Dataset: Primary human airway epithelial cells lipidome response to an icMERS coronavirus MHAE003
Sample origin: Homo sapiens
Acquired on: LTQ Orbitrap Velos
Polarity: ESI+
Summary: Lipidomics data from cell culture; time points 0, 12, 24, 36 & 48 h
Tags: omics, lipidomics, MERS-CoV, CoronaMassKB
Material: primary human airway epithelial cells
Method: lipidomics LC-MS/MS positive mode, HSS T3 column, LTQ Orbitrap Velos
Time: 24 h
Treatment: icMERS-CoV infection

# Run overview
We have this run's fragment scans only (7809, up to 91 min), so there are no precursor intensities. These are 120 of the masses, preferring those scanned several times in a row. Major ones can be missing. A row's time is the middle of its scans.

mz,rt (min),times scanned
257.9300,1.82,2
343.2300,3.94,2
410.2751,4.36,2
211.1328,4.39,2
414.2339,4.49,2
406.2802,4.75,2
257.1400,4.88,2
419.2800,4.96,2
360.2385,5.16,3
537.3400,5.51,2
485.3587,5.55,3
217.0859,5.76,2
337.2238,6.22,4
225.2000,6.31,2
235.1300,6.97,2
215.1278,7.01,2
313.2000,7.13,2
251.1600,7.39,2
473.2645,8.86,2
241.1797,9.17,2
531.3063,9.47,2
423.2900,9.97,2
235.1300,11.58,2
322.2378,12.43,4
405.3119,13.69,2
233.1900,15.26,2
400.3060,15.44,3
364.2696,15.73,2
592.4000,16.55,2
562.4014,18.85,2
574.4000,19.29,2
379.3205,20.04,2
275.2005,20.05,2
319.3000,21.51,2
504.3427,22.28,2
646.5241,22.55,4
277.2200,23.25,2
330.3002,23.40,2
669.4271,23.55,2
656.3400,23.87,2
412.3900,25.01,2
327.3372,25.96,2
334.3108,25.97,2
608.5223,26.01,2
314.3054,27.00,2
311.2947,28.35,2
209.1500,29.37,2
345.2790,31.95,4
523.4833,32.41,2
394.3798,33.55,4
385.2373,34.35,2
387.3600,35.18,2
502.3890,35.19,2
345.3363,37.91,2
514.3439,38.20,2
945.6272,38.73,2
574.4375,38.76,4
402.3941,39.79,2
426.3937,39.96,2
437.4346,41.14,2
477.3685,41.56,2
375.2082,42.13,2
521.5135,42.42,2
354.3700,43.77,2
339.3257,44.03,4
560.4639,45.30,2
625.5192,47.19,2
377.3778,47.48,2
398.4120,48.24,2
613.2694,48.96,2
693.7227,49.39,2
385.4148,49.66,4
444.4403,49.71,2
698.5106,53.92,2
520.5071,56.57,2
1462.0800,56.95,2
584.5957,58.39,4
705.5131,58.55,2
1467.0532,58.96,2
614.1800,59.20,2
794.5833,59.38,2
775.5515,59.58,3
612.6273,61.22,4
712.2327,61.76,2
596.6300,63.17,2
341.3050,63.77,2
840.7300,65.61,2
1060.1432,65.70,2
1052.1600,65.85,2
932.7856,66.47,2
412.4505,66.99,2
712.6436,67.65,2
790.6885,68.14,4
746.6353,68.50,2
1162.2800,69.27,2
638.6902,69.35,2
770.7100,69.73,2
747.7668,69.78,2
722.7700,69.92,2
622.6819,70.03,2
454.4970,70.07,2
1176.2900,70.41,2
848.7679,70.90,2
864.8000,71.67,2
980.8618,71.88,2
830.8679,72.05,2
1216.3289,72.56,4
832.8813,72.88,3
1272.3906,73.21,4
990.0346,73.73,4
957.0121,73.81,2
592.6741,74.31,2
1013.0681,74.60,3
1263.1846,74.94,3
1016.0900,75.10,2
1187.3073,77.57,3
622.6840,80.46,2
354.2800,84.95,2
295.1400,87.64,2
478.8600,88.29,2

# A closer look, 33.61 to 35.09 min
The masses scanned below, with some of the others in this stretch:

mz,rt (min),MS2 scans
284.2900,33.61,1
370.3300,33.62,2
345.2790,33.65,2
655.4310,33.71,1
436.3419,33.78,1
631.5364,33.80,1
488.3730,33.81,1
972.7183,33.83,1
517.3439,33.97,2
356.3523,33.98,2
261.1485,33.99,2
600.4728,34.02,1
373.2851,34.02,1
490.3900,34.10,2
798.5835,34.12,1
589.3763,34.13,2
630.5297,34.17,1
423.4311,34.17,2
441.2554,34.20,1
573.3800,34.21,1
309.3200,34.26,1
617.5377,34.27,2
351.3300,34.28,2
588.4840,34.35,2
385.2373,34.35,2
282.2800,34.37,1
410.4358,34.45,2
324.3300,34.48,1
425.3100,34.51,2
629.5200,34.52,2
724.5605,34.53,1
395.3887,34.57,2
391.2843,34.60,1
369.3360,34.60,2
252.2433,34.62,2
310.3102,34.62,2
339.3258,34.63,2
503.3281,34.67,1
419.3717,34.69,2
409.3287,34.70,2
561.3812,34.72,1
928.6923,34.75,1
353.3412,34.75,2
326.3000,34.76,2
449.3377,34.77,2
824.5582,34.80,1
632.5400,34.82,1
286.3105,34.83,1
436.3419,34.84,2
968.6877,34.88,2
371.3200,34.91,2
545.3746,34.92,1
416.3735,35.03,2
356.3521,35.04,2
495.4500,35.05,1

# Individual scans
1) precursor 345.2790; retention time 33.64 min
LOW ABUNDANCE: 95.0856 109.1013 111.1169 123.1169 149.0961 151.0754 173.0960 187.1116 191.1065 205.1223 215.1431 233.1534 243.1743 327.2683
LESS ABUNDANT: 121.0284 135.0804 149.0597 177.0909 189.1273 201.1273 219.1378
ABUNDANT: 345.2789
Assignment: Composition C23H37O2+; not identified further.
Assigned peaks:
- 345.2789 = precursor
- 327.2683 = C23H35O+ (H2O lost)
- 243.1743 = C17H23O+
- 233.1534 = C15H21O2+
- 219.1378 = C14H19O2+
- 215.1431 = C15H19O+
- 205.1223 = C13H17O2+
- 201.1273 = C14H17O+
- 191.1065 = C12H15O2+
- 189.1273 = C13H17O+
- 187.1116 = C13H15O+
- 177.0909 = C11H13O2+
- 173.0960 = C12H13O+
- 151.0754 = C9H11O2+
- 149.0961 = C10H13O+
- 149.0597 = C9H9O2+
- 135.0804 = C9H11O+
- 123.1169 = C9H15+
- 121.0284 = C7H5O2+
- 111.1169 = C8H15+
- 109.1013 = C8H13+
- 95.0856 = C7H11+

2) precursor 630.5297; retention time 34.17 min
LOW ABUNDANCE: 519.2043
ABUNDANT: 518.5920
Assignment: Likely inorganic or metal-containing ion. A better scan would help confirm this.

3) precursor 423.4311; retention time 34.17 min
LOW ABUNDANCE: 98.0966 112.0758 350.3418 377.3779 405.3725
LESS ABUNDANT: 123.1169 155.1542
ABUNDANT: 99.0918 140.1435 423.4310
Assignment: [M+H]+ of C27H54N2O; a weak lead is N-(2,2,6,6-tetramethylpiperidin-4-yl)octadecanamide, CCCCCCCCCCCCCCCCCC(=O)NC1CC(C)(C)NC(C)(C)C1 or something close to it.
Assigned peaks:
- 423.4310 = precursor
- 377.3779 = C26H49O+ (CH6N2 lost)
- 350.3418 = C23H44NO+ (C4H11N lost)
- 155.1542 = C9H19N2+
- 140.1435 = C9H18N+
- 123.1169 = C9H15+
- 112.0758 = C6H10NO+
- 99.0918 = C5H11N2+
- 98.0966 = C6H12N+

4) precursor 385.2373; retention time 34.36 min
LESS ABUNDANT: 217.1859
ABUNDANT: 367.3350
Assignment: Composition C24H33O4+; not identified further. A better scan would help confirm this. Much of the strong signal is not assigned to this ion.

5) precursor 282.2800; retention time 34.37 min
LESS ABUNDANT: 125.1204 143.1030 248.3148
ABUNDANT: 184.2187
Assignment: Tentative composition C18H36NO+.

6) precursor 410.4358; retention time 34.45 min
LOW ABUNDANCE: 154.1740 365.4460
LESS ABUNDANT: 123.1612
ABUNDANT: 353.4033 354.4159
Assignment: Tentative composition C27H56NO+.

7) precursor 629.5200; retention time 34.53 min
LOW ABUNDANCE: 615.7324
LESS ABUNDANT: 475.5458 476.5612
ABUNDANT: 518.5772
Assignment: Likely inorganic or metal-containing ion.

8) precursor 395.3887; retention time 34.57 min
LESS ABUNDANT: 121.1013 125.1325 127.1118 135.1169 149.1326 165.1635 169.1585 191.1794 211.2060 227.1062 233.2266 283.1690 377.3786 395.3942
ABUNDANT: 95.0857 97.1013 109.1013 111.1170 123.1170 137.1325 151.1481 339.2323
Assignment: C26H51O2+; most likely C26H50O2 as [M+H]+. No structure assigned.
Assigned peaks:
- 377.3786 = C26H49O+ (H2O lost)
- 211.2060 = C14H27O+
- 191.1794 = C14H23+
- 169.1585 = C11H21O+
- 165.1635 = C12H21+
- 151.1481 = C11H19+
- 149.1326 = C11H17+
- 137.1325 = C10H17+
- 135.1169 = C10H15+
- 127.1118 = C8H15O+
- 125.1325 = C9H17+
- 123.1170 = C9H15+
- 121.1013 = C9H13+
- 111.1170 = C8H15+
- 109.1013 = C8H13+
- 97.1013 = C7H13+
- 95.0857 = C7H11+

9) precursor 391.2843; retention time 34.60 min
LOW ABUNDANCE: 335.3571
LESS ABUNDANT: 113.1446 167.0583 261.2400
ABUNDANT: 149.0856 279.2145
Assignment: Tentative composition C24H39O4+. Much of the strong signal is not assigned to this ion.

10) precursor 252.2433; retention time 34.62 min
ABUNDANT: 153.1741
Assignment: Composition C15H30N3+; not identified further. A better scan would help confirm this. Much of the strong signal is not assigned to this ion.

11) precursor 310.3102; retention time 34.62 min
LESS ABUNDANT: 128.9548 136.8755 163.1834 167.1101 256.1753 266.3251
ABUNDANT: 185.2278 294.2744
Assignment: Tentative composition C20H40NO+. Much of the strong signal is not assigned to this ion.

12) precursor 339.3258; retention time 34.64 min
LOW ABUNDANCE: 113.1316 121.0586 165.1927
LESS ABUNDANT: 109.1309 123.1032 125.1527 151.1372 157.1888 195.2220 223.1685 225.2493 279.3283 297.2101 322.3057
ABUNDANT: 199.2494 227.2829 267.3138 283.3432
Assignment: Tentative composition C22H43O2+. A better scan would help confirm this. Much of the strong signal is not assigned to this ion.

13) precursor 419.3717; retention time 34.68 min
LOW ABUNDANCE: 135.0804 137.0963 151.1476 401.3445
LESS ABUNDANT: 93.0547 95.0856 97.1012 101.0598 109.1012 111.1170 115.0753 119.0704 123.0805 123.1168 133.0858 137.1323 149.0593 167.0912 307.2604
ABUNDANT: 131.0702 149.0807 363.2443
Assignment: C24H51O5+; most likely C24H50O5 as [M+H]+. No structure assigned.
Assigned peaks:
- 167.0912 = C6H15O5+
- 151.1476 = C11H19+
- 149.0807 = C6H13O4+
- 137.1323 = C10H17+
- 137.0963 = C9H13O+
- 135.0804 = C9H11O+
- 131.0702 = C6H11O3+
- 123.1168 = C9H15+
- 123.0805 = C8H11O+
- 119.0704 = C5H11O3+
- 115.0753 = C6H11O2+
- 111.1170 = C8H15+
- 109.1012 = C8H13+
- 101.0598 = C5H9O2+
- 97.1012 = C7H13+
- 95.0856 = C7H11+
- 93.0547 = C3H9O3+
Candidates for C24H50O5 [M+H]+, with the chance of each:
- 0.19 CC(C)CCCCCCCCCCCCCCCOCC(O)COCC(O)CO
- 0.09 3-(2-hydroxy-3-octadecoxypropoxy)propane-1,2-diol, CCCCCCCCCCCCCCCCCCOCC(O)COCC(O)CO
- 0.72 not listed

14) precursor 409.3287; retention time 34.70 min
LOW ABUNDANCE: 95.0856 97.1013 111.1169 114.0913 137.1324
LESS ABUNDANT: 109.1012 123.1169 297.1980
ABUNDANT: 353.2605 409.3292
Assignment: Small ions: 137.1324 C10H17+, 123.1169 C9H15+, 111.1169 C8H15+, 109.1012 C8H13+, 97.1013 C7H13+, 95.0856 C7H11+.

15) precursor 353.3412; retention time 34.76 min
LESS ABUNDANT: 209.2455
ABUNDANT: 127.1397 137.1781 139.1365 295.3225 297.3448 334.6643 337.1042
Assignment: Composition C23H45O2+; not identified further. A better scan would help confirm this. Much of the strong signal is not assigned to this ion.

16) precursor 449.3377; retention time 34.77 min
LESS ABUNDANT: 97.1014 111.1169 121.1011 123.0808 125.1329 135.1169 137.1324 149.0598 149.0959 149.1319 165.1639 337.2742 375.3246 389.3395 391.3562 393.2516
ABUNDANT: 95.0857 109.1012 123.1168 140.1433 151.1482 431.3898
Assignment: Small ions: 165.1639 C12H21+, 151.1482 C11H19+, 149.1319 C11H17+, 140.1433 C9H18N+, 137.1324 C10H17+, 135.1169 C10H15+, 125.1329 C9H17+, 123.1168 C9H15+, 123.0808 C8H11O+, 121.1011 C9H13+, 111.1169 C8H15+, 109.1012 C8H13+, 97.1014 C7H13+, 95.0857 C7H11+. Tentative formulas, best first: C26H45N2O4+ 0.33.

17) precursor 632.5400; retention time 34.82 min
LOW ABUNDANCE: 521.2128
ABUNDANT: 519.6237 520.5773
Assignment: Likely inorganic or metal-containing ion.

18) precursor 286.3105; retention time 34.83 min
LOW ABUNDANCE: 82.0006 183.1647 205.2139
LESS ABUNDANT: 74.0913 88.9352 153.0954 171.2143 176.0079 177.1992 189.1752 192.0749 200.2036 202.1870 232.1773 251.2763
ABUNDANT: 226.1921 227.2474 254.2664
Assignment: Tentative composition C18H40NO+. A better scan would help confirm this. Much of the strong signal is not assigned to this ion.

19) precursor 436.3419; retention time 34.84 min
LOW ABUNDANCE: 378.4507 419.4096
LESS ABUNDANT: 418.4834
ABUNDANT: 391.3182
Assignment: [M+NH4]+ of C26H42O4; best candidate, uncertain: Maxacalcitol, C=C1C(=CC=C2CCCC3(C)C2CCC3C(C)OCCC(C)(C)O)CC(O)CC1O.
Assigned peaks:
- 391.3182 = C25H43O3+ (CH3NO lost)
Candidates for C26H42O4 [M+NH4]+, with the chance of each:
- 0.53 Maxacalcitol, C=C1C(=CC=C2CCCC3(C)C2CCC3C(C)OCCC(C)(C)O)CC(O)CC1O
- 0.04 CC(=O)OC1CCC2(C)C(CCC3C2CCC2(C)C(C(C)CCC(=O)O)CCC32)C1
- 0.43 not listed

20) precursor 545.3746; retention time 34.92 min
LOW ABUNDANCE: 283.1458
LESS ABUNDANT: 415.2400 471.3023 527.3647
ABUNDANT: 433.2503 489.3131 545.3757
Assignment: Tentative composition C33H54O4P+.
Assigned peaks:
- 545.3757 = precursor
- 527.3647 = C33H52O3P+ (H2O lost)
- 489.3131 = C29H46O4P+ (C4H8 lost)
- 471.3023 = C29H44O3P+ (C4H10O lost)
- 433.2503 = C25H38O4P+
- 415.2400 = C25H36O3P+
- 283.1458 = C15H24O3P+

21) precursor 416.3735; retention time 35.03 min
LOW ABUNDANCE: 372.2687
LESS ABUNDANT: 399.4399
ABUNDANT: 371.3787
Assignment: Tentative composition C24H50NO4+. A better scan would help confirm this.

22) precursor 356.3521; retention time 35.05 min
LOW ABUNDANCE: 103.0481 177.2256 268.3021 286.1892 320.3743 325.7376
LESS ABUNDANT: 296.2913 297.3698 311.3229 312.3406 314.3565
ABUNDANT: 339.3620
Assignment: Tentative composition C22H46NO2+. Much of the strong signal is not assigned to this ion.

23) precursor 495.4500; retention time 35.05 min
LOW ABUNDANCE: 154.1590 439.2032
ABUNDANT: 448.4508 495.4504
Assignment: Small ions: 154.1590 C10H20N+. Tentative formulas, best first: C30H59N2O3+ 0.45.

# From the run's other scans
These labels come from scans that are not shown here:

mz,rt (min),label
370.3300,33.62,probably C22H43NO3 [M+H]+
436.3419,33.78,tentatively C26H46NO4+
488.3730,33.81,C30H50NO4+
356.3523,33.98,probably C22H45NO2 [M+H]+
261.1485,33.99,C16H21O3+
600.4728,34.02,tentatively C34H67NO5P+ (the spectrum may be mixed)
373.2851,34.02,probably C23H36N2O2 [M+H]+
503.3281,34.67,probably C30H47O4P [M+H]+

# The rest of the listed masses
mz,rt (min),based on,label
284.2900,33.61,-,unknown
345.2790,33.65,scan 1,C23H37O2+
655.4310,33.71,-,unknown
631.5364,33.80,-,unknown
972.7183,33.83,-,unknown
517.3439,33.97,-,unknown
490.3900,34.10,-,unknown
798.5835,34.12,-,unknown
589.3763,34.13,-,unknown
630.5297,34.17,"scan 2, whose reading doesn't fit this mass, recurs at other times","unknown (perhaps background, or a peak's tail)"
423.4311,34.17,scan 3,"tentatively N-(2,2,6,6-tetramethylpiperidin-4-yl)octadecanamide or an isomer, C27H54N2O [M+H]+, usually a lab contaminant"
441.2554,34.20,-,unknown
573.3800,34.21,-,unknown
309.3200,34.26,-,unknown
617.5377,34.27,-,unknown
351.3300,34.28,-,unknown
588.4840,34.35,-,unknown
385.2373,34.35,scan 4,probably C24H33O4+ (the spectrum may be mixed)
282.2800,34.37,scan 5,tentatively C18H36NO+
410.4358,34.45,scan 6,tentatively C27H56NO+
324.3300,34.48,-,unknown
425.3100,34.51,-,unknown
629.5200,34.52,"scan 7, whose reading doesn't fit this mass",unknown
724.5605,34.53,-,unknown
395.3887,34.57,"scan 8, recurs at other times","probably C26H50O2 [M+H]+ (perhaps background, or a peak's tail)"
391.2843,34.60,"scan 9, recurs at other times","tentatively C24H39O4+ (the spectrum may be mixed) (perhaps background, or a peak's tail)"
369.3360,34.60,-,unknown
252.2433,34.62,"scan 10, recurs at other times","probably C15H30N3+ (the spectrum may be mixed) (perhaps background, or a peak's tail)"
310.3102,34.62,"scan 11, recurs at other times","tentatively C20H40NO+ (the spectrum may be mixed) (perhaps background, or a peak's tail)"
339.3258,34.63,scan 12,tentatively C22H43O2+ (the spectrum may be mixed)
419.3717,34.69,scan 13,probably C24H50O5 [M+H]+
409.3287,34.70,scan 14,unknown
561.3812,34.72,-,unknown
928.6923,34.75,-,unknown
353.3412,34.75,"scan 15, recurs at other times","probably C23H45O2+ (the spectrum may be mixed) (perhaps background, or a peak's tail)"
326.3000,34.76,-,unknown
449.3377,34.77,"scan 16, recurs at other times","unknown (perhaps background, or a peak's tail)"
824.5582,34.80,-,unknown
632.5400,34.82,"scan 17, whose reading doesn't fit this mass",unknown
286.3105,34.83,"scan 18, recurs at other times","tentatively C18H40NO+ (the spectrum may be mixed) (perhaps background, or a peak's tail)"
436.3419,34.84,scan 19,"tentatively Maxacalcitol, C26H42O4 [M+NH4]+"
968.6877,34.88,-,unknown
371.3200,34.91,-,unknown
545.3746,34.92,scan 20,tentatively C33H54O4P+
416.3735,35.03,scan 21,tentatively C24H50NO4+
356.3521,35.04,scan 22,tentatively C22H46NO2+ (the spectrum may be mixed)
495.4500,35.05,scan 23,unknown